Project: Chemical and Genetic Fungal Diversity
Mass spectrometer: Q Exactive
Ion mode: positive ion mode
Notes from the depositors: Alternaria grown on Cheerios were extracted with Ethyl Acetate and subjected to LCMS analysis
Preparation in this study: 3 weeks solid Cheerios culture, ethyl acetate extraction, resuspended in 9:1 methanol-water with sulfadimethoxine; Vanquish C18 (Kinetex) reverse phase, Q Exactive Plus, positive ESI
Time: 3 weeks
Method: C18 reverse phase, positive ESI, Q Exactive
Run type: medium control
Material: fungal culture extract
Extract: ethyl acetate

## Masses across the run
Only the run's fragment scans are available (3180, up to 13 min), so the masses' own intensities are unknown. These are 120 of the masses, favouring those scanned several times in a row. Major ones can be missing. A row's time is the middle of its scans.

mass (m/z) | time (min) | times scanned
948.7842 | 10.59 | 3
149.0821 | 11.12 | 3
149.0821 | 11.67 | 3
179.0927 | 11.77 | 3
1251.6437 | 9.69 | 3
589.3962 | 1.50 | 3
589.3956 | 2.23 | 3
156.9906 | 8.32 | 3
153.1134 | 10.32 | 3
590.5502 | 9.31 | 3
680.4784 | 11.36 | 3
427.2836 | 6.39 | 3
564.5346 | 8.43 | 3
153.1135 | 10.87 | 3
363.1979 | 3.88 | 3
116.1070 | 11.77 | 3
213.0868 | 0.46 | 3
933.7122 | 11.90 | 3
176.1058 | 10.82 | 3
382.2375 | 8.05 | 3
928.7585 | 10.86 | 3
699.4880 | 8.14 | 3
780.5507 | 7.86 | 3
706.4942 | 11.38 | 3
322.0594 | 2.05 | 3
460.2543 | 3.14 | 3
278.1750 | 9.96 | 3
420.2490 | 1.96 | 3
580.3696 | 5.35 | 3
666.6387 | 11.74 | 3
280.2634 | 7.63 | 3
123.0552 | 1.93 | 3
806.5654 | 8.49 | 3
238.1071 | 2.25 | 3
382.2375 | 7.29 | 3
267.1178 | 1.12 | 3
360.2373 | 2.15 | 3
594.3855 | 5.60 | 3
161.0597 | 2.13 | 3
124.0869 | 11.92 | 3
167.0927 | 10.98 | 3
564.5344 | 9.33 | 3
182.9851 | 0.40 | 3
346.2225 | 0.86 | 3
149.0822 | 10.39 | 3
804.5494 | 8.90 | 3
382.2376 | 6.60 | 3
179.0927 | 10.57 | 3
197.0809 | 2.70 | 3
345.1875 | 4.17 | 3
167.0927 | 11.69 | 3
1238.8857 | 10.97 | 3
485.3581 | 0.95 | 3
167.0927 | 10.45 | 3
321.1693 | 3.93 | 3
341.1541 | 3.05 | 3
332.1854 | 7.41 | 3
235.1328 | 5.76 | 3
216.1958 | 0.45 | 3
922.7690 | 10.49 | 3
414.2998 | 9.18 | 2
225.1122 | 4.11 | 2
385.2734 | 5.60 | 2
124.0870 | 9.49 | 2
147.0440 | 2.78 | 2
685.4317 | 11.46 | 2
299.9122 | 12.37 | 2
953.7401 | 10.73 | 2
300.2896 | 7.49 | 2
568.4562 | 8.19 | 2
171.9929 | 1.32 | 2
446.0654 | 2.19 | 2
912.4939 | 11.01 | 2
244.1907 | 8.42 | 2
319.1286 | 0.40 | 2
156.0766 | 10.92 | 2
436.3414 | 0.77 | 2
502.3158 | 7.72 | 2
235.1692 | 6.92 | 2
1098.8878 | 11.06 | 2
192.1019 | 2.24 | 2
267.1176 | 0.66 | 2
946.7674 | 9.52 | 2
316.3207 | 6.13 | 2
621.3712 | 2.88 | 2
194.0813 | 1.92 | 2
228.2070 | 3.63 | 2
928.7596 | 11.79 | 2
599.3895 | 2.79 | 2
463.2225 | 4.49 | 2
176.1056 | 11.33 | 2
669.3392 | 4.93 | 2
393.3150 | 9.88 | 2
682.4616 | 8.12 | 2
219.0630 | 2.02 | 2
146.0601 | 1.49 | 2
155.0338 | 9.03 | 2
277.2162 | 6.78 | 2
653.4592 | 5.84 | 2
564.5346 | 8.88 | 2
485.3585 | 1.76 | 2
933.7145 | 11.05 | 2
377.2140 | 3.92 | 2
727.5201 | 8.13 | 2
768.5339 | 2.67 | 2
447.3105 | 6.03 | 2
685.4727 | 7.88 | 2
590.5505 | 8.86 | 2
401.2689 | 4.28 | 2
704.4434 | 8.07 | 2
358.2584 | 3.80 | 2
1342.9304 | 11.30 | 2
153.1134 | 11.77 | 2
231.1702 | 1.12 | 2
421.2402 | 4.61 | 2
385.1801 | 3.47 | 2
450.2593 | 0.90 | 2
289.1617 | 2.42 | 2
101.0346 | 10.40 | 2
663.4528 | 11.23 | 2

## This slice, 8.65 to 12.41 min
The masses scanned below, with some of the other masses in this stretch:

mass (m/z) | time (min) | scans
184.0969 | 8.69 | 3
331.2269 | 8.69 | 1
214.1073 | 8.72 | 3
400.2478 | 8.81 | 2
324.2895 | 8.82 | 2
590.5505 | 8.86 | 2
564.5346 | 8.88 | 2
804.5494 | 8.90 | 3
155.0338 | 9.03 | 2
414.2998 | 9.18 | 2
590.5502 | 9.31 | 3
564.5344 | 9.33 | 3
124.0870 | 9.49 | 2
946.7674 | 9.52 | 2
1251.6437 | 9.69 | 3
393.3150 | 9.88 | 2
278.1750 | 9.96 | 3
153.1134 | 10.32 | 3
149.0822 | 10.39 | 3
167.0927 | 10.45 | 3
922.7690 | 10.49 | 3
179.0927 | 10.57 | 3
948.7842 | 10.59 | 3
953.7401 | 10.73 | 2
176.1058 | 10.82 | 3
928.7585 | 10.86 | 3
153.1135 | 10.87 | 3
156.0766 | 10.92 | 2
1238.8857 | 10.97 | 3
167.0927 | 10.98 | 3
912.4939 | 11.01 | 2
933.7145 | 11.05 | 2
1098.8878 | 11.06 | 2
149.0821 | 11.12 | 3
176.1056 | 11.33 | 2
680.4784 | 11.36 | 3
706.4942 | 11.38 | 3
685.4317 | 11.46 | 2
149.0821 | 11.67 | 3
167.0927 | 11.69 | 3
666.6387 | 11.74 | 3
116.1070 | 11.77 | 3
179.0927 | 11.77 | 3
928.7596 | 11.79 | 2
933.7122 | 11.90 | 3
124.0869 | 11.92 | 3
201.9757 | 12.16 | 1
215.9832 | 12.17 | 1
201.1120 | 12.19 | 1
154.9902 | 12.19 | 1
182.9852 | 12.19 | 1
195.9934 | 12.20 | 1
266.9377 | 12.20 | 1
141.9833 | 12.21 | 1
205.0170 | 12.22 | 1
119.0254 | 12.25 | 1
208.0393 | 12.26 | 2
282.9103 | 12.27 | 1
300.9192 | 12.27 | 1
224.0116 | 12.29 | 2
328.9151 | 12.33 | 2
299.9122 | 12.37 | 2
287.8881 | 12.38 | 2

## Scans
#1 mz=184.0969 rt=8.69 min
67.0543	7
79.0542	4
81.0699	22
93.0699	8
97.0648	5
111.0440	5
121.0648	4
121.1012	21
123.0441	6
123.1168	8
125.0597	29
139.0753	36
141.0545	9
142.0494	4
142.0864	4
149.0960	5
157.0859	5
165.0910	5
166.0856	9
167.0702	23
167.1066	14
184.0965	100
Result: Composition C9H14NO3+; not identified further.
Possible structures for C9H13NO3 [M+H]+ (probability): 3-Aipta, CC(=O)C1=C(O)C(C(C)C)NC1=O: 18%; none of these: 82%
Peaks: 67.0543 = C5H7+; 79.0542 = C6H7+; 81.0699 = C6H9+; 93.0699 = C7H9+ loss of C2H5NO3; 97.0648 = C6H9O+ loss of C3H5NO2; 111.0440 = C6H7O2+ loss of C3H7NO; 121.0648 = C8H9O+ loss of CH5NO2; 123.0441 = C7H7O2+ loss of C2H7NO; 125.0597 = C7H9O2+ loss of C2H5NO; 139.0753 = C8H11O2+ loss of CH3NO; 141.0545 = C7H9O3+ loss of C2H5N; 142.0494 = C6H8NO3+ loss of C3H6; 142.0864 = C7H12NO2+ loss of C2H2O; 157.0859 = C8H13O3+ loss of HCN; 166.0856 = C9H12NO2+ loss of H2O; 167.0702 = C9H11O3+ loss of NH3; 184.0965 = C9H14NO3+ precursor

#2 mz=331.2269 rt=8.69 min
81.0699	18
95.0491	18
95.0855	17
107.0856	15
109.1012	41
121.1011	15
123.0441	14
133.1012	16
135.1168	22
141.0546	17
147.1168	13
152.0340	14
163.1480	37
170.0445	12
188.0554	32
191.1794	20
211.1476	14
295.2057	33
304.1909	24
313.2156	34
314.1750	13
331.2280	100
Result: Composition C21H31O3+; not identified further.
Peaks: 81.0699 = C6H9+; 95.0491 = C6H7O+; 95.0855 = C7H11+; 107.0856 = C8H11+; 109.1012 = C8H13+; 121.1011 = C9H13+; 123.0441 = C7H7O2+; 133.1012 = C10H13+; 135.1168 = C10H15+; 141.0546 = C7H9O3+; 147.1168 = C11H15+; 163.1480 = C12H19+; 191.1794 = C14H23+; 211.1476 = C16H19+; 295.2057 = C21H27O+ loss of 2 H2O; 313.2156 = C21H29O2+ loss of H2O; 331.2280 = C21H31O3+ precursor

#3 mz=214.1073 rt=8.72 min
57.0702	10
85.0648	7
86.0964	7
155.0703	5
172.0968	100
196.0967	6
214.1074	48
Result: Composition C10H16NO4+; not identified further.
Peaks: 57.0702 = C4H9+; 85.0648 = C5H9O+; 86.0964 = C5H12N+; 155.0703 = C8H11O3+ loss of C2H5NO; 172.0968 = C8H14NO3+ loss of C2H2O; 196.0967 = C10H14NO3+ loss of H2O; 214.1074 = C10H16NO4+ precursor

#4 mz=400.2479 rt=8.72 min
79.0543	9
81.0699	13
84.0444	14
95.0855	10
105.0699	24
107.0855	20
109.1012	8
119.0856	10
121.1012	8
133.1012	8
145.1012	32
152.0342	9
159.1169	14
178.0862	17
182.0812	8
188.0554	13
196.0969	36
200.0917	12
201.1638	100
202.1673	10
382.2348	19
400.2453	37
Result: C24H33NO4, [M+H]+: Altersetin or an isomer (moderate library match). CC=CC=CC1C=CC2CC(C)CCC2C1(C)C(O)=C1C(=O)C(C(C)O)N=C1O The isomer CC=CC=CC1C=CC2CC(C)CCC2C1(C)C(=O)c1c(O)[nH]c(C(C)O)c1O fits about as well.
Peaks: 79.0543 = C6H7+; 81.0699 = C6H9+; 84.0444 = C4H6NO+; 95.0855 = C7H11+; 105.0699 = C8H9+; 107.0855 = C8H11+; 109.1012 = C8H13+; 119.0856 = C9H11+; 121.1012 = C9H13+; 133.1012 = C10H13+; 145.1012 = C11H13+; 152.0342 = C7H6NO3+; 159.1169 = C12H15+; 178.0862 = C10H12NO2+; 182.0812 = C9H12NO3+; 196.0969 = C10H14NO3+; 201.1638 = C15H21+; 400.2453 = C24H34NO4+ precursor

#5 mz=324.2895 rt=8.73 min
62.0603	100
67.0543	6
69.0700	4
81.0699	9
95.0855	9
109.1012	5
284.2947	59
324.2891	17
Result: Lipid: NAE 18:2 (C20H37NO2, [M+H]+).
Peaks: 62.0603 = C2H8NO+; 67.0543 = C5H7+; 69.0700 = C5H9+; 81.0699 = C6H9+; 95.0855 = C7H11+; 109.1012 = C8H13+; 324.2891 = C20H38NO2+ precursor

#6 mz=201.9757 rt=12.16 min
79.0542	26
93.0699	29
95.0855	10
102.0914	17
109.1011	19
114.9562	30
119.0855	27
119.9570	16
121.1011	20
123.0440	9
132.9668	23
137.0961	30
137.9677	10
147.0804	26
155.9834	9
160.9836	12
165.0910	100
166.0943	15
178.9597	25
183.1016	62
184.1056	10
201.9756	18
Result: Reads as inorganic or metal-containing ion. This scan alone may not settle the call.

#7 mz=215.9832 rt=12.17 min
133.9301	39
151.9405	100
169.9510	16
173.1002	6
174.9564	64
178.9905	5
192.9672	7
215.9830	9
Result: Reads as inorganic or metal-containing ion.

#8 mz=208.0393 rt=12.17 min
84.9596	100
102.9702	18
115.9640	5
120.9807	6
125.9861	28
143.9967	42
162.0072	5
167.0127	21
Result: Likely calcium adduct ion: CaC7H10N3O2+.

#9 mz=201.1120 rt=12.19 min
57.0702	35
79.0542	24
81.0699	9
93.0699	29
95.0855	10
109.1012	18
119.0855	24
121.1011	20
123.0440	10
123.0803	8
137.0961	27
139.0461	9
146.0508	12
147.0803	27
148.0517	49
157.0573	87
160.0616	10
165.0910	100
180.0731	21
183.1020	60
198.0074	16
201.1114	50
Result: Ion C10H17O4+, likely [M+H]+ of C10H16O4; structure open.
Peaks: 57.0702 = C4H9+; 79.0542 = C6H7+; 81.0699 = C6H9+; 93.0699 = C7H9+; 95.0855 = C7H11+; 109.1012 = C8H13+ loss of C2H4O4; 119.0855 = C9H11+; 121.1011 = C9H13+ loss of CH4O4; 123.0440 = C7H7O2+; 123.0803 = C8H11O+ loss of C2H6O3; 137.0961 = C9H13O+ loss of CH2O2 + H2O; 147.0803 = C10H11O+ loss of 3 H2O; 165.0910 = C10H13O2+ loss of 2 H2O; 183.1020 = C10H15O3+ loss of H2O; 201.1114 = C10H17O4+ precursor

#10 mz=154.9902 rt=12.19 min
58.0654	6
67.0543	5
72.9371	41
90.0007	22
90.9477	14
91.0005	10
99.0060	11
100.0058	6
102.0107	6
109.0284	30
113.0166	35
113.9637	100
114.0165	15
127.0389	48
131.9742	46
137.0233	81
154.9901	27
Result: Likely iron adduct ion: FeC4H7N2O+.

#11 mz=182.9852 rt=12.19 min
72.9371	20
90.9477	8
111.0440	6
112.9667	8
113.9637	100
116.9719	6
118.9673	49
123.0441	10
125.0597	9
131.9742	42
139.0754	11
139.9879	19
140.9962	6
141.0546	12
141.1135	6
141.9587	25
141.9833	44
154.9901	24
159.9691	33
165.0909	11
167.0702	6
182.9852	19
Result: Reads as inorganic or metal-containing ion.

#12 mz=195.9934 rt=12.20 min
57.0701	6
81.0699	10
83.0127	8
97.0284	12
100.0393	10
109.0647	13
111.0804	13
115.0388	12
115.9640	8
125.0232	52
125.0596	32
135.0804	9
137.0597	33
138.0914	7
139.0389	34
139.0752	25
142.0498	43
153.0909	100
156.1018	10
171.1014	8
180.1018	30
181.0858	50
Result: Reads as inorganic or metal-containing ion. This scan alone may not settle the call.

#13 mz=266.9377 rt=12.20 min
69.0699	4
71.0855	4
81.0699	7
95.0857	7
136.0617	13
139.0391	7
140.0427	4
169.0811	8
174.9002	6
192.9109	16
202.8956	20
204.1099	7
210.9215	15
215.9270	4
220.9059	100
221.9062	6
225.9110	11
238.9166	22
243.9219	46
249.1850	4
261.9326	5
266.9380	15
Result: Reads as inorganic or metal-containing ion.

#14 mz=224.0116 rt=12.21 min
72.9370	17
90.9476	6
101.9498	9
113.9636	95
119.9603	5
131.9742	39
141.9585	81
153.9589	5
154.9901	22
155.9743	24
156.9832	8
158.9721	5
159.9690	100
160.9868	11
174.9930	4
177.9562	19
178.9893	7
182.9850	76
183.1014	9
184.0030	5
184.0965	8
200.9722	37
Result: Reads as inorganic or metal-containing ion.

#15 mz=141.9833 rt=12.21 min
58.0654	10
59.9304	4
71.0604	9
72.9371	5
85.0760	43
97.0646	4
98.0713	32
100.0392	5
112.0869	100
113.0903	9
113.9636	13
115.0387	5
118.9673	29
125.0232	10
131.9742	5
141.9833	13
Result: Reads as inorganic or metal-containing ion. This scan alone may not settle the call.

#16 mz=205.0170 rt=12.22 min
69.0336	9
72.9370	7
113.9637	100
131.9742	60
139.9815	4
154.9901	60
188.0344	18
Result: Likely iron adduct ion: FeC7H9N4+.

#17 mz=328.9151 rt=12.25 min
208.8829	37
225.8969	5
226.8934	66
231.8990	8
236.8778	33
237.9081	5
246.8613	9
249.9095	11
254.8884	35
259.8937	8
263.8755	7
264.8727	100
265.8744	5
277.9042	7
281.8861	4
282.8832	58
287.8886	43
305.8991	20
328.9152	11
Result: Reads as inorganic or metal-containing ion.

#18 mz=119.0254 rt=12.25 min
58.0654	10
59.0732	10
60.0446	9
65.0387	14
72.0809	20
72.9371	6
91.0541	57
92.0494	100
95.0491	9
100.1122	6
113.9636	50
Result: Unknown.

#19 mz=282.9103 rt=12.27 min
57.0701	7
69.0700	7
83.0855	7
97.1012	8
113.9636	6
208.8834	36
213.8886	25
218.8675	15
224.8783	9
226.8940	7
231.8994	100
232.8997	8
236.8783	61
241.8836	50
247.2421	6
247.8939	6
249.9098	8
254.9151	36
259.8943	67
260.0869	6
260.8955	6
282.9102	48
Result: Reads as inorganic or metal-containing ion.

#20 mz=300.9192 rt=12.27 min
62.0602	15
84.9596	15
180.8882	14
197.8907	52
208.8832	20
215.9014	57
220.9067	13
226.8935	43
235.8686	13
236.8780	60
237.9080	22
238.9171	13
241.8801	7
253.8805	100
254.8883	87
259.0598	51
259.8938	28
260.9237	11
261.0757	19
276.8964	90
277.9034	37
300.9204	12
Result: Reads as inorganic or metal-containing ion.

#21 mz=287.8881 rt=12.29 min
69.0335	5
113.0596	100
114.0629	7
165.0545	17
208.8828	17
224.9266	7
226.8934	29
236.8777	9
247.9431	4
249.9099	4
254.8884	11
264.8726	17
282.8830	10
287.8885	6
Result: Reads as inorganic or metal-containing ion.

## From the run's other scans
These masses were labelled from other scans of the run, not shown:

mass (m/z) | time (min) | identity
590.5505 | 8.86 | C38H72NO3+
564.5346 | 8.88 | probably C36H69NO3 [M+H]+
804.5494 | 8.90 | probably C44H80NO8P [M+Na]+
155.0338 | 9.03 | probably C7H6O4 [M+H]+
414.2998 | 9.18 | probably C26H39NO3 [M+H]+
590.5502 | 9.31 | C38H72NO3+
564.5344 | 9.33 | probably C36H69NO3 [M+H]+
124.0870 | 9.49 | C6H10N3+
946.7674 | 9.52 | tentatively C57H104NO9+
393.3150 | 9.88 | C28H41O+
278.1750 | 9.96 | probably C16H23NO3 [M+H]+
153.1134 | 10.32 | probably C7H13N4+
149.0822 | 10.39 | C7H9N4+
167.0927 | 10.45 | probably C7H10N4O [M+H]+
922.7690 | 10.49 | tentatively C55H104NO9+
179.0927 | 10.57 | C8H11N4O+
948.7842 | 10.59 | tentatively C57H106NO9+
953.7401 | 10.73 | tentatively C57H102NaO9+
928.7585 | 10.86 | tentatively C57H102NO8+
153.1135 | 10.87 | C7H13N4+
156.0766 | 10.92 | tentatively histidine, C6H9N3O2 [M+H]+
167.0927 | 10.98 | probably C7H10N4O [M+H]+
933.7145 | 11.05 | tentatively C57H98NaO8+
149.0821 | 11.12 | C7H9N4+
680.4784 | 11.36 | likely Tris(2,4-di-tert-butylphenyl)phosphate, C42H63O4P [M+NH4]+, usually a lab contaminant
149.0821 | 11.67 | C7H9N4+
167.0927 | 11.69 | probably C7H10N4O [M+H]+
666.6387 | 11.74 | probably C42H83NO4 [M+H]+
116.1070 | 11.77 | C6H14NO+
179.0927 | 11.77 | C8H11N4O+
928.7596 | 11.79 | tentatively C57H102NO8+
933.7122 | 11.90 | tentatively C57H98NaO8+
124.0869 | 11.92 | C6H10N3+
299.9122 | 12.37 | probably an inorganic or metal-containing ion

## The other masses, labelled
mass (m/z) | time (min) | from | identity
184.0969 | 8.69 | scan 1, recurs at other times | C9H14NO3+ (perhaps background, or a peak's tail)
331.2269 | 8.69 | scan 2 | C21H31O3+
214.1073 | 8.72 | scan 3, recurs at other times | C10H16NO4+ (perhaps background, or a peak's tail)
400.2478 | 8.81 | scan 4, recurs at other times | tentatively Altersetin or an isomer, C24H33NO4 [M+H]+ (perhaps background, or a peak's tail)
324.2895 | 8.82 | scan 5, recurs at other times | NAE 18:2, C20H37NO2 [M+H]+ (perhaps background, or a peak's tail)
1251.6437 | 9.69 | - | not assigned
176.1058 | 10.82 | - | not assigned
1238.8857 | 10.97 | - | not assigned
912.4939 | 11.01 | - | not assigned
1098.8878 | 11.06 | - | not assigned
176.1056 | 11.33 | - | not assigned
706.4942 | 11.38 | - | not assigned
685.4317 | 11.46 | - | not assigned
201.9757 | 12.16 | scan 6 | probably an inorganic or metal-containing ion
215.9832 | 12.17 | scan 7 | probably an inorganic or metal-containing ion
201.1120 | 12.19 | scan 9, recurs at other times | probably C10H16O4 [M+H]+ (perhaps background, or a peak's tail)
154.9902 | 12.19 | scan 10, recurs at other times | probably an iron adduct ion (perhaps background, or a peak's tail)
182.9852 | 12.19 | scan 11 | probably an inorganic or metal-containing ion
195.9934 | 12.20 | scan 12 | probably an inorganic or metal-containing ion
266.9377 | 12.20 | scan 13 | probably an inorganic or metal-containing ion
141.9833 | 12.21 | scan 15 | probably an inorganic or metal-containing ion
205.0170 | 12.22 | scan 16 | probably an iron adduct ion
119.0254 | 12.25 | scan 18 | not assigned
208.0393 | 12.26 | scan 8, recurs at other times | probably a calcium adduct ion (perhaps background, or a peak's tail)
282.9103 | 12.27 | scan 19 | probably an inorganic or metal-containing ion
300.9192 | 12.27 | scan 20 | probably an inorganic or metal-containing ion
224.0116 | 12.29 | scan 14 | probably an inorganic or metal-containing ion
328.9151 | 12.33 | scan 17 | probably an inorganic or metal-containing ion
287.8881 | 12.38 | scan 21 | probably an inorganic or metal-containing ion